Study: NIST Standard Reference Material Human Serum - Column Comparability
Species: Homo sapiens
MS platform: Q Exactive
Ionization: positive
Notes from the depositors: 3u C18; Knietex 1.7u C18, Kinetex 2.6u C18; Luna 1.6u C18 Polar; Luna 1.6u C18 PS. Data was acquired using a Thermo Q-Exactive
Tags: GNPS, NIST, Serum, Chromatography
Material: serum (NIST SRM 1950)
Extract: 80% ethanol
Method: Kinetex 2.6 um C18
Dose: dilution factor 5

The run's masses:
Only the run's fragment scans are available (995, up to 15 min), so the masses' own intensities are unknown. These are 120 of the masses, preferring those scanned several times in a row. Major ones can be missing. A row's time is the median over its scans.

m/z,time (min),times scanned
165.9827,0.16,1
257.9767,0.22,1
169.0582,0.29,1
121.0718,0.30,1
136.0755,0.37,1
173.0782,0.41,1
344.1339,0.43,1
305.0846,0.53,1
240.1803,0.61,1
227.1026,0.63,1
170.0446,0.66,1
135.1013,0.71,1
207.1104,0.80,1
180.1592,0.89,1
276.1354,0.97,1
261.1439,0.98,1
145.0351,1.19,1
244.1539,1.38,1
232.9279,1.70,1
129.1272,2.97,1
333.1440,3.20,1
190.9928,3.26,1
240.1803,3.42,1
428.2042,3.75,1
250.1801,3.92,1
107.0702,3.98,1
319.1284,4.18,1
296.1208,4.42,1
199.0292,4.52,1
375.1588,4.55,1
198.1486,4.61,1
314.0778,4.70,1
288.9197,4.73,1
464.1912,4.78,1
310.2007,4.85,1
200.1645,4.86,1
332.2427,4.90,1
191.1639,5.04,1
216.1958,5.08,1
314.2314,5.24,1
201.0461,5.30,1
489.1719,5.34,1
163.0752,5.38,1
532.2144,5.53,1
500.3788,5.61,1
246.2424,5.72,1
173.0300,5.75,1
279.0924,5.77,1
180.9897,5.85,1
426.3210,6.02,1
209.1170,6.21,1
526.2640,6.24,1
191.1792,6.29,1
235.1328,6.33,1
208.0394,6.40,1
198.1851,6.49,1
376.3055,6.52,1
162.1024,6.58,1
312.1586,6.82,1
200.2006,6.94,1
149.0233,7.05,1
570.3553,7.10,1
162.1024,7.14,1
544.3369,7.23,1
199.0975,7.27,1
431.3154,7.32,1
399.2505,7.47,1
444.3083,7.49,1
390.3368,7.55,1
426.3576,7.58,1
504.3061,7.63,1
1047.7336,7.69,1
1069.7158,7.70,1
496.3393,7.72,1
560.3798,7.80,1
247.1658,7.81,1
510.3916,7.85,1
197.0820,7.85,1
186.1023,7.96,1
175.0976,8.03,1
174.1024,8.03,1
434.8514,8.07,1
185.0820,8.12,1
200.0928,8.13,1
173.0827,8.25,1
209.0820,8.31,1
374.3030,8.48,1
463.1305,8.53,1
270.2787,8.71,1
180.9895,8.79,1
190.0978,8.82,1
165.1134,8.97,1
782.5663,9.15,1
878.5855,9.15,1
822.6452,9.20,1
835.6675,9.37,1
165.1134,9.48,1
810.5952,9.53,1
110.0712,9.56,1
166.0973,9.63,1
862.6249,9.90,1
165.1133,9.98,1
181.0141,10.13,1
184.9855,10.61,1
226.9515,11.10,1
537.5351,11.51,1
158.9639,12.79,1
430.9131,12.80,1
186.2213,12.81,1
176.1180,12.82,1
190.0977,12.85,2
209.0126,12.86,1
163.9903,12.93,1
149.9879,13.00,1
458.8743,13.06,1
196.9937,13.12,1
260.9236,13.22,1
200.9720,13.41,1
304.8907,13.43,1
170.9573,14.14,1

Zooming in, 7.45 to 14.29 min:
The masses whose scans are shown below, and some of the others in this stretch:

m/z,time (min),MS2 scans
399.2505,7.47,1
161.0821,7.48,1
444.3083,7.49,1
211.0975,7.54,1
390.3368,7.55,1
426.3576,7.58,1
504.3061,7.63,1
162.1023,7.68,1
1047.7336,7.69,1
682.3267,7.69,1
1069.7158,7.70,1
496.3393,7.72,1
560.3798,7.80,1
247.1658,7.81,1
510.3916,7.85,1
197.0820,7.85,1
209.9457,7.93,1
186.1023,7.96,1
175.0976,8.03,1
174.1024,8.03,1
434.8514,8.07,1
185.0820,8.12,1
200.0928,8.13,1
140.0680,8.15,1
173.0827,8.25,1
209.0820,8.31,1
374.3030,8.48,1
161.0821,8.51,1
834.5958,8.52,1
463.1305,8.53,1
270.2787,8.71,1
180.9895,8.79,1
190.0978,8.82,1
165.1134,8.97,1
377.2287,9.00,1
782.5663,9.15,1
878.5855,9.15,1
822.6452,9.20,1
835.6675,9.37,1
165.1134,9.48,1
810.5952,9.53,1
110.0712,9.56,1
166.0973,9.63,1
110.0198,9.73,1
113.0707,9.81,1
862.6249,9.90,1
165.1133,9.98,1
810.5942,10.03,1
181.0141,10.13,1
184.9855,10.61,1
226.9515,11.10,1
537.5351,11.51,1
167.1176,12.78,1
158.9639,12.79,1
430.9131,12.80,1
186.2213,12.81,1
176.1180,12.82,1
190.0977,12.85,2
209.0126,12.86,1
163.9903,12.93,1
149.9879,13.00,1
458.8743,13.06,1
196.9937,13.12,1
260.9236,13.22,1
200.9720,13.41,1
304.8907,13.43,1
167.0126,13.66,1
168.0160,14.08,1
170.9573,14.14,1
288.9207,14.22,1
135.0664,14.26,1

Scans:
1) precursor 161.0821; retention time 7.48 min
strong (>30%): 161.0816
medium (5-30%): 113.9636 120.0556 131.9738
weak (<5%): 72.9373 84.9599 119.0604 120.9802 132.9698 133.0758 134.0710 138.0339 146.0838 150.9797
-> Ion formula C8H9N4+; adduct and structure open.

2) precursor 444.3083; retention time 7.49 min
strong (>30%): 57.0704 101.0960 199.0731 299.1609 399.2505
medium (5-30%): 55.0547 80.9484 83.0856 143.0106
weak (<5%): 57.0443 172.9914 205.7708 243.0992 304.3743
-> Likely formula C20H43O7P ([M+NH4]+, ion C20H47NO7P+). Likely class: Organic phosphoric acids and derivatives.
Peak formulas, by exact mass:
m/z 55.0547 C4H7+
m/z 57.0704 C4H9+
m/z 83.0856 C6H11+
m/z 101.0960 C6H13O+
m/z 143.0106 C2H8O5P+
m/z 199.0731 C6H16O5P+
m/z 243.0992 C8H20O6P+
m/z 299.1609 C12H28O6P+
m/z 399.2505 C18H40O7P+ loss of C2H7N

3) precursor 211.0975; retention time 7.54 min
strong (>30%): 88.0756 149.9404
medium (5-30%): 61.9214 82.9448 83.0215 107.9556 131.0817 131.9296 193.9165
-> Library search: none. No formula scored well. Small ions: 131.0817 C5H11N2O2+, 88.0756 C4H10NO+.

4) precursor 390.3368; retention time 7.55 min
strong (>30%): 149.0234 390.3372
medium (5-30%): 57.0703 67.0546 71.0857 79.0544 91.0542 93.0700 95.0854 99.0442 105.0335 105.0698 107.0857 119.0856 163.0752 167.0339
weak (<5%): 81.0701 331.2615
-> Best ion formula, uncertain: C25H44NO2+.

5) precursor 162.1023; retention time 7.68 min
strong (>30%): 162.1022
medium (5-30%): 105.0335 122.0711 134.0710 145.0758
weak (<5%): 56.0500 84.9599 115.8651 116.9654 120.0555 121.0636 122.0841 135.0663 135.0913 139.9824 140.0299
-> Best ion formula, uncertain: C9H12N3+. This scan alone may not settle the call.
Peak formulas, by exact mass:
m/z 56.0500 C3H6N+
m/z 120.0555 C6H6N3+ loss of C3H6
m/z 121.0636 C6H7N3+•
m/z 122.0711 C6H8N3+ loss of C3H4
m/z 122.0841 C7H10N2+•
m/z 134.0710 C7H8N3+ loss of C2H4
m/z 135.0913 C8H11N2+ loss of HCN
m/z 145.0758 C9H9N2+ loss of NH3
m/z 162.1022 precursor

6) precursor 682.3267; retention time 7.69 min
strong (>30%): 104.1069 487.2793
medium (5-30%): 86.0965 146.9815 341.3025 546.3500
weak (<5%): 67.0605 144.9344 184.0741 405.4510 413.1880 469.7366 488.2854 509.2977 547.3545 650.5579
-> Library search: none. No formula scored well. Small ions: 104.1069 C5H14NO+, 86.0965 C5H12N+.

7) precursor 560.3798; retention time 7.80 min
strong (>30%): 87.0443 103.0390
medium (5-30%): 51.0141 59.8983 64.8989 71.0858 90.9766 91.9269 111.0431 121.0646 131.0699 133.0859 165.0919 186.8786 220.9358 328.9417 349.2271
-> [M+NH4]+ of C29H50O9; best candidate, uncertain: CCCCCCCCCc1ccc(OCCOCCOCCOCCOCCOCCOCC(=O)O)cc1. This scan alone may not settle the call.
Peak formulas, by exact mass:
m/z 71.0858 C5H11+
m/z 87.0443 C4H7O2+
m/z 103.0390 C4H7O3+
m/z 111.0431 C6H7O2+
m/z 121.0646 C8H9O+
m/z 131.0699 C6H11O3+
m/z 133.0859 C6H13O3+
m/z 165.0919 C10H13O2+
Possible structures for C29H50O9 [M+NH4]+ (probability):
CCCCCCCCCc1ccc(OCCOCCOCCOCCOCCOCCOCC(=O)O)cc1 0.61
CCC(C)CCC(CC)c1ccc(OCCOCCOCCOCCOCCOCCOCC(=O)O)cc1 0.03
not listed 0.36

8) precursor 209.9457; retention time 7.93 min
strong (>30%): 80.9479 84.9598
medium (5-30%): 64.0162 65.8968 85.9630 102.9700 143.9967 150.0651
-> Reads as inorganic or metal-containing ion.

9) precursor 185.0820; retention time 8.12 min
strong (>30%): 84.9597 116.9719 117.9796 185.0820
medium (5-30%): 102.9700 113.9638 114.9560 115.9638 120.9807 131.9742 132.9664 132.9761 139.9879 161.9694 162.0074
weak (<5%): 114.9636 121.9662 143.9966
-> Reads as inorganic or metal-containing ion.

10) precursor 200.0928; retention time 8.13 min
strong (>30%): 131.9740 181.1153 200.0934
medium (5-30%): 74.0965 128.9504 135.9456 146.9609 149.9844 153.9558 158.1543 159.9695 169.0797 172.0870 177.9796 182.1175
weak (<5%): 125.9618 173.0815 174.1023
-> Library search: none. No formula scored well. Small ions: 172.0870 C10H10N3+, 74.0965 C4H12N+.

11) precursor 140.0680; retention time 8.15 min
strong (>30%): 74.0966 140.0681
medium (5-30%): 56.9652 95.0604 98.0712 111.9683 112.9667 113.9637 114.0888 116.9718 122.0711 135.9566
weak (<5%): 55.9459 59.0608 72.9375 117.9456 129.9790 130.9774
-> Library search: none. No formula scored well. Small ions: 98.0712 C4H8N3+, 95.0604 C5H7N2+.

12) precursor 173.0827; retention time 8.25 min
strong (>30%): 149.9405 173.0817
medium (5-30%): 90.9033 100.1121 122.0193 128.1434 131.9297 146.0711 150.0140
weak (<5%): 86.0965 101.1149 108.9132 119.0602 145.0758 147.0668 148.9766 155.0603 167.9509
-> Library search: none. No formula scored well. Neutral losses: HCN to 146.0711. Small ions: 147.0668 C7H7N4+, 146.0711 C8H8N3+, 145.0758 C9H9N2+.

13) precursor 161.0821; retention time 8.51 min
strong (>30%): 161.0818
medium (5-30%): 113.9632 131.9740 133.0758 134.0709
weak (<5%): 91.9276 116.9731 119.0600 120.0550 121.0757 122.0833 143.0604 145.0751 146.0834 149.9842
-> Ion formula C8H9N4+; adduct and structure open.

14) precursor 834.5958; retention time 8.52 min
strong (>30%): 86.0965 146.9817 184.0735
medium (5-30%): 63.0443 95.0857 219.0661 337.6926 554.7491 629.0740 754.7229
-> Best ion formula, uncertain: C46H86NNaO8P+. Likely class: Glycerophospholipids.
Peak formulas, by exact mass:
m/z 63.0443 C2H7O2+
m/z 86.0965 C5H12N+
m/z 95.0857 C7H11+
m/z 146.9817 C2H5NaO4P+
m/z 219.0661 C12H11O4+

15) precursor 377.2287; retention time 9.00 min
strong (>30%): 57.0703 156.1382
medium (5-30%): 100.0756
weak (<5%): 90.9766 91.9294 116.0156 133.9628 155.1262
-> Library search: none. Candidate ion formulas, none certain: C17H33N2O7+, score 0.08. Small ions: 156.1382 C9H18NO+, 100.0756 C5H10NO+, 57.0703 C4H9+.

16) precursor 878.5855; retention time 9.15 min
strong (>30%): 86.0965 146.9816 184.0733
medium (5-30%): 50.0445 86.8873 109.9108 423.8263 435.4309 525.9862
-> Best ion formula, uncertain: C47H86NNaO10P+. Another ion of the same compound would help confirm this.
Peak formulas, by exact mass:
m/z 86.0965 C5H12N+
m/z 146.9816 C2H5NaO4P+

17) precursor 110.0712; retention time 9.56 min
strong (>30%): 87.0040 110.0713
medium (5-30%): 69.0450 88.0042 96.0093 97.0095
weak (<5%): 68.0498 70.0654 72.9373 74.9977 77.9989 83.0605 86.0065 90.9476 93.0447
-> Best ion formula, uncertain: C5H8N3+. This scan alone may not settle the call. Much of the strong signal is not assigned to this ion.

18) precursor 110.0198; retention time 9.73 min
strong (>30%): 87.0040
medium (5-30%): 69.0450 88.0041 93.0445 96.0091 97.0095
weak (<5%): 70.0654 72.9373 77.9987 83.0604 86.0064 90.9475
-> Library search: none. No formula scored well.

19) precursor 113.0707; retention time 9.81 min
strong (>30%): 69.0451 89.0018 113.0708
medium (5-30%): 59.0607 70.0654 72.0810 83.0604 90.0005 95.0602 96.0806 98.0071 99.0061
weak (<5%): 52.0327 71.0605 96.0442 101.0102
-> Likely formula C5H8N2O ([M+H]+, ion C5H9N2O+).

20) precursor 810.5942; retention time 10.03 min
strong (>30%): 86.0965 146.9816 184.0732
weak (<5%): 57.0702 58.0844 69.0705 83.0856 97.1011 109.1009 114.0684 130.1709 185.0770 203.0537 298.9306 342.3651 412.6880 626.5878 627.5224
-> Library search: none. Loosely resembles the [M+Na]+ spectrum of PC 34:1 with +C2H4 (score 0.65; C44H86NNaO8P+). No formula scored well. Small ions: 86.0965 C5H12N+.

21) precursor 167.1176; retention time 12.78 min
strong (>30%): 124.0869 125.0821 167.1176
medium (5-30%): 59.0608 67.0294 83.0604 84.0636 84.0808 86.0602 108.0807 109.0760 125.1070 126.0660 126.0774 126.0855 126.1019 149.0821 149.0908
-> Best ion formula, uncertain: C9H15N2O+. This spectrum alone may not be enough to confirm it.

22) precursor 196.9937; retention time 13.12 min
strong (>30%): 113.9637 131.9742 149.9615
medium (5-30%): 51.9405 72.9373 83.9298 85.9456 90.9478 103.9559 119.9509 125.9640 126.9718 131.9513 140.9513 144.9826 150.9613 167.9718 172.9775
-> Reads as inorganic or metal-containing ion.

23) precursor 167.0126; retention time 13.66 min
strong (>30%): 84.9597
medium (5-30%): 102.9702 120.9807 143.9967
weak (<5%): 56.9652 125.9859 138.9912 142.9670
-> Reads as inorganic or metal-containing ion.

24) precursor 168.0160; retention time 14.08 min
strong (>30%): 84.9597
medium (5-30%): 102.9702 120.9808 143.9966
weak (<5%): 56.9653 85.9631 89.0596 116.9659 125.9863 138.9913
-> Reads as inorganic or metal-containing ion.

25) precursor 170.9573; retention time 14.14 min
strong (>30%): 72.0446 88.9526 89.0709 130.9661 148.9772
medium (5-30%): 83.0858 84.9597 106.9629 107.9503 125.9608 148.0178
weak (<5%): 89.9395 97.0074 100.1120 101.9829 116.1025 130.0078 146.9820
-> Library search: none. No formula scored well.

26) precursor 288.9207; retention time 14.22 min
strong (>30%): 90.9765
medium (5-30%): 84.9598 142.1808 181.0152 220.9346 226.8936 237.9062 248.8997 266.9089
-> Reads as inorganic or metal-containing ion.

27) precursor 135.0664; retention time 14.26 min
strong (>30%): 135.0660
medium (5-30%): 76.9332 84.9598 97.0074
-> Best ion formula, uncertain: C6H7N4+.

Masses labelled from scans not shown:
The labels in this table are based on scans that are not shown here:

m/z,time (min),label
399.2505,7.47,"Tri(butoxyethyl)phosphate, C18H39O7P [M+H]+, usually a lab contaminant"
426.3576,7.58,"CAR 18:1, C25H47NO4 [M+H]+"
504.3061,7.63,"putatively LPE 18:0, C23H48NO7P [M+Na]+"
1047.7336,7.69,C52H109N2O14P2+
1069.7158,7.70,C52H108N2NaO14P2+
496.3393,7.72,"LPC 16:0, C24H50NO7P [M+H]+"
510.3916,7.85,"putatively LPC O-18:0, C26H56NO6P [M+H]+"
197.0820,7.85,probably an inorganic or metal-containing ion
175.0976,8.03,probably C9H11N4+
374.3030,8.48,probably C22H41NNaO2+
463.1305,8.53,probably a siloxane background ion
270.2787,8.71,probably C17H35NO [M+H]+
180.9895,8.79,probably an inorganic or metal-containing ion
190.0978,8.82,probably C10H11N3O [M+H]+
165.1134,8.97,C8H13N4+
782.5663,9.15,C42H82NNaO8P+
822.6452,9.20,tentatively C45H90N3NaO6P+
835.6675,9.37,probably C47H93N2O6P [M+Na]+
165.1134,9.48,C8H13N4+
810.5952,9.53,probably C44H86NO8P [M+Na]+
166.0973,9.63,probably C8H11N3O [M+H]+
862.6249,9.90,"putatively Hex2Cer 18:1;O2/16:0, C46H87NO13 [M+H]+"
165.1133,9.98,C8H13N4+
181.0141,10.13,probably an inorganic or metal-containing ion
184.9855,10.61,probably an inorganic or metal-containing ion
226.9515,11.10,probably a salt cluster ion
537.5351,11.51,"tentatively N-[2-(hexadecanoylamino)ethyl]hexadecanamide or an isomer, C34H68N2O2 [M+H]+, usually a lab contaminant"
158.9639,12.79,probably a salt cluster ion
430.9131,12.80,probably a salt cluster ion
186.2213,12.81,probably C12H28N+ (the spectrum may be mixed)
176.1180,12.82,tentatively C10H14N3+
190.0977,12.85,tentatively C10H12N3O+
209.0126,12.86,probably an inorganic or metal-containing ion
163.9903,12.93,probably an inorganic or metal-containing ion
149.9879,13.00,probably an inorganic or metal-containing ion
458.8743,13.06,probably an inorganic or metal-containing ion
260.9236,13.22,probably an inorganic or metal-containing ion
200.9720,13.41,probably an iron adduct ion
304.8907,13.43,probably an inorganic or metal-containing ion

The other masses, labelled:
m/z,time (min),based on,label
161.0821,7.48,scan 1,probably C8H9N4+
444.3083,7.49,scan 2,probably C20H43O7P [M+NH4]+
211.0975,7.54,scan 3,unknown
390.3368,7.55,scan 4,tentatively C25H44NO2+
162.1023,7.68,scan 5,tentatively C9H12N3+
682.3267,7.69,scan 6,unknown
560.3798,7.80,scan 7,"tentatively CCCCCCCCCc1ccc(OCCOCCOCCOCCOCCOCCOCC(=O)O)cc1, C29H50O9 [M+NH4]+, usually a lab contaminant"
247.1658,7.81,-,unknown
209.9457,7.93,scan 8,probably an inorganic or metal-containing ion
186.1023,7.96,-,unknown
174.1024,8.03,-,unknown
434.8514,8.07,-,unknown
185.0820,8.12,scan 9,probably an inorganic or metal-containing ion
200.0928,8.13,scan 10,unknown
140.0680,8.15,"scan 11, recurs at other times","unknown (perhaps background, or a peak's tail)"
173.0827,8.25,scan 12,unknown
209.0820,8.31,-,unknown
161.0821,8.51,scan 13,probably C8H9N4+
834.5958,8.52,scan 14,tentatively C46H86NNaO8P+
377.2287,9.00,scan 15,unknown
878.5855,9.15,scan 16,tentatively C47H86NNaO10P+
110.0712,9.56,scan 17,tentatively C5H8N3+ (the spectrum may be mixed)
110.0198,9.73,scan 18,unknown
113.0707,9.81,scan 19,probably C5H8N2O [M+H]+
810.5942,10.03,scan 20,unknown
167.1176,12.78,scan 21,tentatively C9H15N2O+
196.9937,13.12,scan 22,probably an inorganic or metal-containing ion
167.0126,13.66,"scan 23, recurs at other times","probably an inorganic or metal-containing ion (perhaps background, or a peak's tail)"
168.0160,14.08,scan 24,probably an inorganic or metal-containing ion
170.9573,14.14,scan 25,unknown
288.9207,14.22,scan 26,probably an inorganic or metal-containing ion
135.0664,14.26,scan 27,tentatively C6H7N4+